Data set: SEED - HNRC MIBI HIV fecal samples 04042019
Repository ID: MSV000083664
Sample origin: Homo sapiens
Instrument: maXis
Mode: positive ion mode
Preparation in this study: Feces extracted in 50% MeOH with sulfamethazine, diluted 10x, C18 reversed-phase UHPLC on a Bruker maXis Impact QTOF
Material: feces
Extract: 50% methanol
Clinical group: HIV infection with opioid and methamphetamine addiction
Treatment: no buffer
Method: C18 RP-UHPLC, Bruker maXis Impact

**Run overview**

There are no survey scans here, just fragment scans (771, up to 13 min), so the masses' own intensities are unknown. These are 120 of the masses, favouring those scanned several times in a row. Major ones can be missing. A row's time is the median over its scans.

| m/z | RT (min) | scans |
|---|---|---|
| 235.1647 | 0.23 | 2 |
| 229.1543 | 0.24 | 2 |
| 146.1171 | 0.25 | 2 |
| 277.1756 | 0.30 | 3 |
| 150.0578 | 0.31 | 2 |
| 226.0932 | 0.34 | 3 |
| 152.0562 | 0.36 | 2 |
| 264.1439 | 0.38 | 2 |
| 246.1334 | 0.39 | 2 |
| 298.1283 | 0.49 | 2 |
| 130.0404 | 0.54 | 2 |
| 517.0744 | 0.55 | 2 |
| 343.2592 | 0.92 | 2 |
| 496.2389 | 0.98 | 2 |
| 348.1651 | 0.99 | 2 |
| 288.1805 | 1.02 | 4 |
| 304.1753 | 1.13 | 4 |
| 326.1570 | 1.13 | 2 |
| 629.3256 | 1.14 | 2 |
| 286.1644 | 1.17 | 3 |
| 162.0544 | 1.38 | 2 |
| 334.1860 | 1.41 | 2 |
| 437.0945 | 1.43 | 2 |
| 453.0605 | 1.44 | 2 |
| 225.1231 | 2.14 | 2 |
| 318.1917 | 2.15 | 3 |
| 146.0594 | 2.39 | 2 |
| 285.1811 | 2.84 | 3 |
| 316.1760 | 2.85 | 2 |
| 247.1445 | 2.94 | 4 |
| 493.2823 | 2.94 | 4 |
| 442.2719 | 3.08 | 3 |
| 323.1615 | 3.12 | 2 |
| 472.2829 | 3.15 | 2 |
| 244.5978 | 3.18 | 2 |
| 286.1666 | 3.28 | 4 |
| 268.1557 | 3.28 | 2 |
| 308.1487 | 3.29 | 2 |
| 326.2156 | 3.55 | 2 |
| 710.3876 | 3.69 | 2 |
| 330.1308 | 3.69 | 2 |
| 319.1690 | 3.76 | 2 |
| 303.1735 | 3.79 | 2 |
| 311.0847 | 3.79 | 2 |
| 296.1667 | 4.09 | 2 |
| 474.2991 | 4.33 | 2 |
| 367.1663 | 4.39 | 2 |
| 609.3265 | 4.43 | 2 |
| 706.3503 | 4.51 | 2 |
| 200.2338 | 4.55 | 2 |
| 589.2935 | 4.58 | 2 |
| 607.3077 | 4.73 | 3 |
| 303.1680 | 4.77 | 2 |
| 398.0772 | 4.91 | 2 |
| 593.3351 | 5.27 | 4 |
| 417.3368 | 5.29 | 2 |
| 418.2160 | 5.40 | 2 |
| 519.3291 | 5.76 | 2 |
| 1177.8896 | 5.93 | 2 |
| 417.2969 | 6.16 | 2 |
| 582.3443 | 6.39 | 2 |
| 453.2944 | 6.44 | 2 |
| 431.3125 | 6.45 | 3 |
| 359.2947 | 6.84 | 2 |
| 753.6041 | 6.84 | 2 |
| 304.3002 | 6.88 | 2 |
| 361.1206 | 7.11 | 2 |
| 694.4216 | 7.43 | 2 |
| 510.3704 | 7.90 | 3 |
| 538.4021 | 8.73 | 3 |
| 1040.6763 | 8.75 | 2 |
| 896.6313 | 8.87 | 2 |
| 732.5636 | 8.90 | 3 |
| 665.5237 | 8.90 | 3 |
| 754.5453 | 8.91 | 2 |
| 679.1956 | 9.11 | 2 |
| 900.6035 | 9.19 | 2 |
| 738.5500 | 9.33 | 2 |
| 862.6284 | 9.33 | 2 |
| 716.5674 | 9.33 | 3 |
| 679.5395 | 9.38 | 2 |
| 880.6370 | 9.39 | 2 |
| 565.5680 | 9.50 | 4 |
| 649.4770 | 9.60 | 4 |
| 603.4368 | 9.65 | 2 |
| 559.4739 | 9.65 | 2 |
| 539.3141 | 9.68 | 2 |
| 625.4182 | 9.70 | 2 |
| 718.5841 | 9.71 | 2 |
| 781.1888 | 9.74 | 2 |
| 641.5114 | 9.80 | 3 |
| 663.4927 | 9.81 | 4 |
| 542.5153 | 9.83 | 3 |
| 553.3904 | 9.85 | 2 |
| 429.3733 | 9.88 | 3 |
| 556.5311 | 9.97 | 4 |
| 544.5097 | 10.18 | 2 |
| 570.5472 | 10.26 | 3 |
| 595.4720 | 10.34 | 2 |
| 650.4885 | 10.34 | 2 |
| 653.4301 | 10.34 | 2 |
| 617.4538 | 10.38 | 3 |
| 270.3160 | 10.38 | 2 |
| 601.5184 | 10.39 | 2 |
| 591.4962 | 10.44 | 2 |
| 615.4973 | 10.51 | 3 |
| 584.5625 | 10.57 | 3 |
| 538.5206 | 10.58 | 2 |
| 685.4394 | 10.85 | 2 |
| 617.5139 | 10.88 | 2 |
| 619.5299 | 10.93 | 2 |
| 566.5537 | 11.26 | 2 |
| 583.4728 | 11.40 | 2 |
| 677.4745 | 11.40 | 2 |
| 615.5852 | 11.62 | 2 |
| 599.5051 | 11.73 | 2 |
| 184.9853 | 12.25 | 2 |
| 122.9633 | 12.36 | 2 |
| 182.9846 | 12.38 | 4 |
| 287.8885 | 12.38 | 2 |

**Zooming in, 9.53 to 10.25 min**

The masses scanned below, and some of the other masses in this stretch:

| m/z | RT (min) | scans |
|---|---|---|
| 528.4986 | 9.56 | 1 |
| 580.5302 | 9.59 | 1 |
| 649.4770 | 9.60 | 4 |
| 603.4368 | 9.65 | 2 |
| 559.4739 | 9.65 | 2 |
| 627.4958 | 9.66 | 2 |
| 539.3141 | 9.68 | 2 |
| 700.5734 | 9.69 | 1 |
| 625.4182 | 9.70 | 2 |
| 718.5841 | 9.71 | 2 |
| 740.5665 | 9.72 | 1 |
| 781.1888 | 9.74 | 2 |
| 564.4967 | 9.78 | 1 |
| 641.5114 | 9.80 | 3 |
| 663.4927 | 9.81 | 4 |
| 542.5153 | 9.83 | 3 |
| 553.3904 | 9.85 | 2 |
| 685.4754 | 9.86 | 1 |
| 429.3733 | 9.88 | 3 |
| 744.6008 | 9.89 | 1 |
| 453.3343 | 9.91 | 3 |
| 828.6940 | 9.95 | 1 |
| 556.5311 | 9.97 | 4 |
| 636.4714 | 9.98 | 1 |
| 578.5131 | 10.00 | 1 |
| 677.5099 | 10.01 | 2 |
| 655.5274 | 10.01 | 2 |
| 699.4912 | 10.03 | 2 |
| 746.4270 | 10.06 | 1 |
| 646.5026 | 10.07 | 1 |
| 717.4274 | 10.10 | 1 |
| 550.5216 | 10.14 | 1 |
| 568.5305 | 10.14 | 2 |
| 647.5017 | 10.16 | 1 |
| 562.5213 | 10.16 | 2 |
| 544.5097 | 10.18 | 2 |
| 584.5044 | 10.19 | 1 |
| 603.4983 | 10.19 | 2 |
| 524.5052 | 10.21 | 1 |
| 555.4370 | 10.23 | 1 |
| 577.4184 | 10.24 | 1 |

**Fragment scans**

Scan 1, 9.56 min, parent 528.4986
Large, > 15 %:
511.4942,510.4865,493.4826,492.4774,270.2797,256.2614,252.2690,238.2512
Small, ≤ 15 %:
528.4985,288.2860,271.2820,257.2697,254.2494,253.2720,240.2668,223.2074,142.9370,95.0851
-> C32H66NO4+; most likely C32H65NO4 as [M+H]+. No structure assigned. Estimated probability 0.98. Class: Sphingolipids.

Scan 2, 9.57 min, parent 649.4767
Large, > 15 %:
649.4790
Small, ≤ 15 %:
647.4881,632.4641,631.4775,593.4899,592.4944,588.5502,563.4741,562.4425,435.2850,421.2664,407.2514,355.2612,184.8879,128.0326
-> Precursor loses C3H2O3 to 563.4741. C35H66N2NaO7+; most likely C35H66N2O7 as [M+Na]+. No structure assigned. Estimated probability 0.92. Class: Carboxylic acids and derivatives. A better scan would help confirm this.
Possible structures for C35H66N2O7 [M+Na]+ (probability):
CCCCCCCCCCCCCCC(=O)OC(CCCCCCC)CCCCCCC(=O)NCC(=O)NC(CO)C(=O)O (8%)
CC(C)CCCCCCCCCCCC(=O)OC(CCCCCCCCCC(C)C)CC(=O)NCC(=O)NC(CO)C(=O)O (in silico) (6%)
NAGlySer 14:0/16:0, CCCCCCCCCCCCCC(=O)OC(CCCCCCCC)CCCCCCC(=O)NCC(=O)NC(CO)C(=O)O (6%)
CC(C)CCCCCCCCCCC(=O)OC(CCCCCCCCCCC(C)C)CC(=O)NCC(=O)NC(CO)C(=O)O (in silico) (4%)
something else (76%)

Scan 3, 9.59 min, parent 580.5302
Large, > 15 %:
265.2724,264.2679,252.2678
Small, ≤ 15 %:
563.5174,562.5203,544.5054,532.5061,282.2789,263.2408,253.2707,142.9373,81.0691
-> C36H70NO4+; most likely C36H69NO4 as [M+H]+. No structure assigned. Estimated probability 0.98. Class: Fatty Acyls.

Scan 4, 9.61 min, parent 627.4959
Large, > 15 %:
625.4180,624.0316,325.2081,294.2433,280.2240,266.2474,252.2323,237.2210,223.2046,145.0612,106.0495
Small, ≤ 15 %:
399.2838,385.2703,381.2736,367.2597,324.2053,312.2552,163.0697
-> Elutes with scan 2, and together they fit one molecule, C35H66N2O7, as [M+Na]+ there and [M+H]+ here. That would make the ion C35H67N2O7+.

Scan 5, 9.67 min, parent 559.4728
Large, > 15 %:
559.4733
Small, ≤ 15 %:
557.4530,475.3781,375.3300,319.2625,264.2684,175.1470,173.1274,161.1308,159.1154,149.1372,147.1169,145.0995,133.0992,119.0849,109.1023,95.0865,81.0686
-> Ion formula probably C36H63O4+. Estimated probability 0.61.
Possible structures for C36H62O4 [M+H]+ (probability):
CCC=CCC=CCC=CCC=CCCCCCCC(=O)OC(CCCCCCCC)CCCCCCC(=O)O (15%)
CCC=CCC=CCC=CCC=CCCCCCCCCCCC(=O)OC(CCCCC)CCCCCC(=O)O (7%)
CCC=CCC=CCC=CCC=CCCCCCCCCCCCCC(=O)OC(CCC)CCCCCC(=O)O (7%)
9-decanoyloxyhexacosa-14,17,20,23-tetraenoic acid, CCC=CCC=CCC=CCC=CCCCCC(CCCCCCCC(=O)O)OC(=O)CCCCCCCCC (5%)
CCCCCC=CCC=CCC=CCC=CCCCCCC(=O)OC(C)CCCCCCCCCCCC(=O)O (4%)
something else (62%)

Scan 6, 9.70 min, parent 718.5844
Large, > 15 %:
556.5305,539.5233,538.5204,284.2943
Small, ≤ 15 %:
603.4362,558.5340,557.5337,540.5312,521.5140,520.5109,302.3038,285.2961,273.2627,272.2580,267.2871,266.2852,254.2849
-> Precursor loses C6H10O5 to 556.5305, C6H12O6 to 538.5204. Tentatively the lipid HexCer 34:0;O3 (C40H79NO9, [M+H]+). Estimated probability 0.57.

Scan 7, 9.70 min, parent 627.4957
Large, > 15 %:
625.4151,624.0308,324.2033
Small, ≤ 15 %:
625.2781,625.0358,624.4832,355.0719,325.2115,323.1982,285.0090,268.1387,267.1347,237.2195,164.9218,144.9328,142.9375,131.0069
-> Appears at about the same time as scan 2, and together they fit one molecule, C35H66N2O7, as [M+Na]+ there and [M+H]+ here. That would make the ion C35H67N2O7+.

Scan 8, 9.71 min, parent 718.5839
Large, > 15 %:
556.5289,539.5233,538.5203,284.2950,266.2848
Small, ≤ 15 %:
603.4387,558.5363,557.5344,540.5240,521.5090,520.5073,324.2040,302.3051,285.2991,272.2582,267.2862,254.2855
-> Precursor loses C6H10O5 to 556.5289, C6H12O6 to 538.5203. Tentatively the lipid HexCer 34:0;O3 (C40H79NO9, [M+H]+). Estimated probability 0.57.

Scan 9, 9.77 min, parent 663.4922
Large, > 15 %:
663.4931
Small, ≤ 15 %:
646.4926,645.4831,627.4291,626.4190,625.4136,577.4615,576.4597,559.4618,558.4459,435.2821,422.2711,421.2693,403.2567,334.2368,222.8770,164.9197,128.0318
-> Precursor loses H2O to 645.4831. Tentatively Topostin D (D640), CCCCCCCCCCCCCC(CC(=O)NCC(=O)NC(CO)C(=O)O)OC(=O)CCCCCCCCCCCC(C)C or a related isomer (C36H68N2O7, [M+Na]+). Estimated probability 0.52. Class: Carboxylic acids and derivatives.

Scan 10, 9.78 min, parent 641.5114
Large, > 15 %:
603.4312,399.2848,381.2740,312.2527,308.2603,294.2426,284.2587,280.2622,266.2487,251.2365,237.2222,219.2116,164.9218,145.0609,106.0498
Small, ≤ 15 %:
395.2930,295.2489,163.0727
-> Appears at about the same time as scan 9, and together they fit one molecule, C36H68N2O7, as [M+Na]+ there and [M+H]+ here. So this ion is probably C36H69N2O7+.
Possible structures for C36H68N2O7 [M+H]+ (probability):
Topostin D (D640), CCCCCCCCCCCCCC(CC(=O)NCC(=O)NC(CO)C(=O)O)OC(=O)CCCCCCCCCCCC(C)C (21%)
CC(C)CCCCCCCCCCCC(=O)OC(CCCCCCCCCCC(C)C)CC(=O)NCC(=O)NC(CO)C(=O)O (20%)
NAGlySer 15:0/16:0, CCCCCCCCCCCCCCC(=O)OC(CCCCCCCC)CCCCCCC(=O)NCC(=O)NC(CO)C(=O)O (13%)
something else (46%)

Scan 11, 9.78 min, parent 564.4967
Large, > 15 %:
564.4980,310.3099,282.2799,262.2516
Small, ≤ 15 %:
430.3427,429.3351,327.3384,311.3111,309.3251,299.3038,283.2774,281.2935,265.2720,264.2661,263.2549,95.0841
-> [M+Na]+ of Cer 33:0;O3, C33H67NO4. Another ion of the same compound would help confirm this. Estimated probability 0.93.

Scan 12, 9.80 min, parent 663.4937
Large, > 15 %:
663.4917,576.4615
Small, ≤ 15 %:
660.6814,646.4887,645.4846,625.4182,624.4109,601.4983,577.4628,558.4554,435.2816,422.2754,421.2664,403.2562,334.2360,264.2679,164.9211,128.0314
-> Precursor loses H2O to 645.4846. Tentatively Topostin D (D640), CCCCCCCCCCCCCC(CC(=O)NCC(=O)NC(CO)C(=O)O)OC(=O)CCCCCCCCCCCC(C)C or a related isomer (C36H68N2O7, [M+Na]+). Estimated probability 0.52. Class: Carboxylic acids and derivatives.

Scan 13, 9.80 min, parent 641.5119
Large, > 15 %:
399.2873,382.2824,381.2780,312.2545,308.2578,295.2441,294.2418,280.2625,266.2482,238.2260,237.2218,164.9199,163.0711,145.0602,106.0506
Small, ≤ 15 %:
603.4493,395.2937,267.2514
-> Comes out with scan 9, and the two masses fit one molecule, C36H68N2O7, as [M+Na]+ there and [M+H]+ here. So this ion is probably C36H69N2O7+.

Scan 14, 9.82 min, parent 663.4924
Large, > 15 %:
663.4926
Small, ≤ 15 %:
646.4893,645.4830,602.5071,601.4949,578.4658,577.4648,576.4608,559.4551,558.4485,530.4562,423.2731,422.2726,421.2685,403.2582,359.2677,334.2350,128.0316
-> Precursor loses H2O to 645.4830. Tentatively Topostin D (D640), CCCCCCCCCCCCCC(CC(=O)NCC(=O)NC(CO)C(=O)O)OC(=O)CCCCCCCCCCCC(C)C or a related isomer (C36H68N2O7, [M+Na]+). Estimated probability 0.53. Class: Carboxylic acids and derivatives.

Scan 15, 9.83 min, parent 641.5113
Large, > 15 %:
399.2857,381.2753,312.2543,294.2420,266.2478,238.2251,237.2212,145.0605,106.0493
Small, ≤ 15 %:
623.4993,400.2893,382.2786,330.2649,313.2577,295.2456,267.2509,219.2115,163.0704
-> Elutes with scan 9, and together they fit one molecule, C36H68N2O7, as [M+Na]+ there and [M+H]+ here. So this ion is probably C36H69N2O7+.
Possible structures for C36H68N2O7 [M+H]+ (probability):
Topostin D (D640), CCCCCCCCCCCCCC(CC(=O)NCC(=O)NC(CO)C(=O)O)OC(=O)CCCCCCCCCCCC(C)C (21%)
CC(C)CCCCCCCCCCCC(=O)OC(CCCCCCCCCCC(C)C)CC(=O)NCC(=O)NC(CO)C(=O)O (20%)
NAGlySer 15:0/16:0, CCCCCCCCCCCCCCC(=O)OC(CCCCCCCC)CCCCCCC(=O)NCC(=O)NC(CO)C(=O)O (13%)
something else (46%)

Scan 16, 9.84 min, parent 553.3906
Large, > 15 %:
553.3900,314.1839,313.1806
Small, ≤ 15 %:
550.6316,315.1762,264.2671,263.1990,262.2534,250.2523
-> C30H58NaO5S+; most likely C30H58O5S as [M+Na]+. No structure assigned. Estimated probability 0.70.
Possible structures for C30H58O5S [M+Na]+ (probability):
Didodecyl 3,3'-sulphinylbispropionate, CCCCCCCCCCCCOC(=O)CC[S+]([O-])CCC(=O)OCCCCCCCCCCCC (37%)
something else (63%)

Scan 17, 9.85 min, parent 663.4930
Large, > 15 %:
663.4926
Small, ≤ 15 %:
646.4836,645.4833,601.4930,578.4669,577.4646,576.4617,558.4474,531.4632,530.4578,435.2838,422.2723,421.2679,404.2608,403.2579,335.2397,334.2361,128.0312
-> Precursor loses H2O to 645.4833. Tentatively Topostin D (D640), CCCCCCCCCCCCCC(CC(=O)NCC(=O)NC(CO)C(=O)O)OC(=O)CCCCCCCCCCCC(C)C or a related isomer (C36H68N2O7, [M+Na]+). Estimated probability 0.53. Class: Carboxylic acids and derivatives.

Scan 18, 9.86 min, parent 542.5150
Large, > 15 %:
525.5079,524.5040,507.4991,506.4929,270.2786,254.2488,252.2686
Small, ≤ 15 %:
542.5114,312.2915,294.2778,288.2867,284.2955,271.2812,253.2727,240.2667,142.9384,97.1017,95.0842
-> Comes out with scan 11, and the two masses fit one molecule, C33H67NO4, as [M+Na]+ there and [M+H]+ here. So this ion is probably C33H68NO4+.

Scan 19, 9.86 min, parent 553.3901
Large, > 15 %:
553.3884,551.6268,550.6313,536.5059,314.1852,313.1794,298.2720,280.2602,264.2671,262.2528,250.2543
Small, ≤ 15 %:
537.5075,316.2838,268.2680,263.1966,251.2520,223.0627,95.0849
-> Ion formula C30H58NaO5S+; adduct and structure open. Another ion of the same compound would help confirm this. Some main peaks are unassigned, so the spectrum may be mixed.

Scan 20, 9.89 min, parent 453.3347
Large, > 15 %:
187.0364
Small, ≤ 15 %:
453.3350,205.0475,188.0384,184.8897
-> Ion formula probably C28H46NaO3+. Estimated probability 0.58.
Possible structures for C28H46O3 [M+Na]+ (probability):
Cc1c(O)cc2c(c1C=O)OC(C)(CCCC(C)CCCC(C)CCCC(C)C)CC2 (11%)
Cc1cc(O)c(C=O)c2c1OC(C)(CCCC(C)CCCC(C)CCCC(C)C)CC2 (10%)
CC(=O)c1c(O)ccc2c1OC(C)(CCCC(C)CCCC(C)CCCC(C)C)CC2 (6%)
CC(=O)c1cc2c(cc1O)OC(C)(CCCC(C)CCCC(C)CCCC(C)C)CC2 (4%)
something else (69%)

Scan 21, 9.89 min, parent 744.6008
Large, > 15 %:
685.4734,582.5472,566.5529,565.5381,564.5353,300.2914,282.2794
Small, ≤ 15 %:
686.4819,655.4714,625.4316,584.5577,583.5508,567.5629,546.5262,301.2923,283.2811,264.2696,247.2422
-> [M+H]+ of HexCer 36:1;O3, C42H81NO9. Estimated probability 0.94.

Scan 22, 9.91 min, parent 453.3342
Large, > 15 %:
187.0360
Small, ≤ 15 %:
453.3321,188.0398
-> Ion formula probably C28H46NaO3+. Estimated probability 0.58.
Possible structures for C28H46O3 [M+Na]+ (probability):
Cc1c(O)cc2c(c1C=O)OC(C)(CCCC(C)CCCC(C)CCCC(C)C)CC2 (11%)
Cc1cc(O)c(C=O)c2c1OC(C)(CCCC(C)CCCC(C)CCCC(C)C)CC2 (10%)
CC(=O)c1c(O)ccc2c1OC(C)(CCCC(C)CCCC(C)CCCC(C)C)CC2 (6%)
CC(=O)c1cc2c(cc1O)OC(C)(CCCC(C)CCCC(C)CCCC(C)C)CC2 (4%)
something else (69%)

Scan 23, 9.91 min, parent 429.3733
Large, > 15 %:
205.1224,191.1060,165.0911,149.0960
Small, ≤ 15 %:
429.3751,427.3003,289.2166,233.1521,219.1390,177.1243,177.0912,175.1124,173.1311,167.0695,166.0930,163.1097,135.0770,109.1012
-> Ion formula probably C29H49O2+. Estimated probability 0.58.

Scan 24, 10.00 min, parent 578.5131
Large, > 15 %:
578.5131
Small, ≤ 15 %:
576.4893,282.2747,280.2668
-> Ion formula probably C34H69NNaO4+.

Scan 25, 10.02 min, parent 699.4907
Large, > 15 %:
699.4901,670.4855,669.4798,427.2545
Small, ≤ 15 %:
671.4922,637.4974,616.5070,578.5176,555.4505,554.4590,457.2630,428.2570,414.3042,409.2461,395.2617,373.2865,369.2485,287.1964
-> Precursor loses CO to 671.4922, CH2O to 669.4798. No formula scored well. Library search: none.

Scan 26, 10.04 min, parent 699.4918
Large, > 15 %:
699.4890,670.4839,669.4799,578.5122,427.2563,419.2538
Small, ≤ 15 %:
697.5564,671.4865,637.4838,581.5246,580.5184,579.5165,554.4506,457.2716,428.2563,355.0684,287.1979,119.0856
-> Precursor loses CH2O to 669.4799. Low-mass fragments fit 119.0856 C9H11+. No formula scored well. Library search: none.

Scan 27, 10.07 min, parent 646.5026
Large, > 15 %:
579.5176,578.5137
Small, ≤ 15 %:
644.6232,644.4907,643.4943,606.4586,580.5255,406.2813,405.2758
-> Reads as inorganic or metal-containing ion. Estimated probability 0.80.

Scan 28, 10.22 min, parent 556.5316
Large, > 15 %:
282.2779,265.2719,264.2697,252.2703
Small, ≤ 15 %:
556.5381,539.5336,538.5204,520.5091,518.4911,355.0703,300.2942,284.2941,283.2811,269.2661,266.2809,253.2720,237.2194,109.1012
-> Precursor loses H2O to 538.5204. C34H70NO4+; most likely C34H69NO4 as [M+H]+. No structure assigned. A better scan would help confirm this. Estimated probability 0.88.

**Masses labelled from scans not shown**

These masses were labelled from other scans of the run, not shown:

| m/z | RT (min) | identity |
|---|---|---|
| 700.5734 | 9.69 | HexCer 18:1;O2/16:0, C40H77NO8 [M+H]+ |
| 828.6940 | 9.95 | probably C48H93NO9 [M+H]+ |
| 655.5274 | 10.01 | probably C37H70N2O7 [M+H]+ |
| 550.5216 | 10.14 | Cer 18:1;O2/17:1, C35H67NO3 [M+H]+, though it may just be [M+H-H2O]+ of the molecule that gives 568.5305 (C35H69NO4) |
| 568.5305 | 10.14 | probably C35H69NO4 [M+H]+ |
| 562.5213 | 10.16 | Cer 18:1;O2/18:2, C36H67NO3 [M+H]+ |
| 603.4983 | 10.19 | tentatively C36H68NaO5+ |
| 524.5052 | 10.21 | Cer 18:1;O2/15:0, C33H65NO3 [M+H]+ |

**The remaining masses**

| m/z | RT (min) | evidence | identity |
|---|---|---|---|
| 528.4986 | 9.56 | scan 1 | probably C32H65NO4 [M+H]+ |
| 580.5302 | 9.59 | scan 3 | probably C36H69NO4 [M+H]+ |
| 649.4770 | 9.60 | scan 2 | probably C35H66N2O7 [M+Na]+ |
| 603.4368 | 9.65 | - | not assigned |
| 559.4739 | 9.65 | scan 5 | tentatively C36H63O4+ |
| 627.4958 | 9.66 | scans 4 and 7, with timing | probably [M+H]+ of the molecule that gives 649.4770 (C35H66N2O7) |
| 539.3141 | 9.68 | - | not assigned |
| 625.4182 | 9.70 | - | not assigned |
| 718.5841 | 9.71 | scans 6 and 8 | tentatively HexCer 34:0;O3, C40H79NO9 [M+H]+ |
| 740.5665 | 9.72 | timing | probably [M+Na]+ of the molecule that gives 718.5841 (tentatively HexCer 34:0;O3) |
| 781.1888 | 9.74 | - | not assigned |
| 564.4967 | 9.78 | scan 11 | likely Cer 33:0;O3, C33H67NO4 [M+Na]+ |
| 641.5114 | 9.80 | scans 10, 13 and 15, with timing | probably [M+H]+ of the molecule that gives 663.4927 (tentatively Topostin D (D640) or an isomer) |
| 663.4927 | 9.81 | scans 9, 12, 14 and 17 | tentatively Topostin D (D640) or an isomer, C36H68N2O7 [M+Na]+ |
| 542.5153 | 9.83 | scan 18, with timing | probably [M+H]+ of the molecule that gives 564.4967 (likely Cer 33:0;O3) |
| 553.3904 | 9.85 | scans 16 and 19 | probably C30H58O5S [M+Na]+ |
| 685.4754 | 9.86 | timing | probably [M+2Na-H]+ of the molecule that gives 663.4927 (tentatively Topostin D (D640) or an isomer) |
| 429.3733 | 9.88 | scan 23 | tentatively C29H49O2+ |
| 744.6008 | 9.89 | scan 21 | HexCer 36:1;O3, C42H81NO9 [M+H]+ |
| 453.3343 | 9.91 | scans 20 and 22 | tentatively C28H46NaO3+ |
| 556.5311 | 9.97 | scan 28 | probably C34H69NO4 [M+H]+ |
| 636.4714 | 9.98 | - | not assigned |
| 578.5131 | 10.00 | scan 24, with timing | probably [M+Na]+ of the molecule that gives 556.5311 (C34H69NO4) |
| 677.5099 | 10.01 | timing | probably [M+Na]+ of the molecule that gives 655.5274 (C37H70N2O7) |
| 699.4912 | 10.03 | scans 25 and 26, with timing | probably [M+2Na-H]+ of the molecule that gives 655.5274 (C37H70N2O7) |
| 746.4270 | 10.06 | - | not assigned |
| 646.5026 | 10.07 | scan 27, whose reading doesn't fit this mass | not assigned |
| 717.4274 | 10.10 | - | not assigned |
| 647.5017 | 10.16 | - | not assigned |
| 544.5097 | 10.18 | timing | probably [M+H-H2O]+ of the molecule that gives 562.5213 (Cer 18:1;O2/18:2) |
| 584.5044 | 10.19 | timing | probably [M+Na]+ of the molecule that gives 562.5213 (Cer 18:1;O2/18:2) |
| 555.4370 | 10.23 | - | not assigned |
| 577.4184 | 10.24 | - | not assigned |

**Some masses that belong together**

- At 9.60 min, 2 masses probably come from one molecule, C35H66N2O7: 649.4770 [M+Na]+ and 627.4958 [M+H]+.
- At 9.71 min, 2 masses probably come from one molecule, tentatively HexCer 34:0;O3 (C40H79NO9): 718.5841 [M+H]+ and 740.5665 [M+Na]+.
- At 9.78 min, 2 masses probably come from one molecule, likely Cer 33:0;O3 (C33H67NO4): 564.4967 [M+Na]+ and 542.5153 [M+H]+.
- At 9.81 min, 3 masses probably come from one molecule, tentatively Topostin D (D640) or an isomer (C36H68N2O7): 663.4927 [M+Na]+, 641.5114 [M+H]+ and 685.4754 [M+2Na-H]+.
- At 9.97 min, 2 masses probably come from one molecule, C34H69NO4: 556.5311 [M+H]+ and 578.5131 [M+Na]+.
- At 10.01 min, 3 masses probably come from one molecule, C37H70N2O7: 655.5274 [M+H]+, 677.5099 [M+Na]+ and 699.4912 [M+2Na-H]+.
- At 10.16 min, 3 masses probably come from one molecule, Cer 18:1;O2/18:2 (C36H67NO3): 562.5213 [M+H]+, 584.5044 [M+Na]+ and 544.5097 [M+H-H2O]+.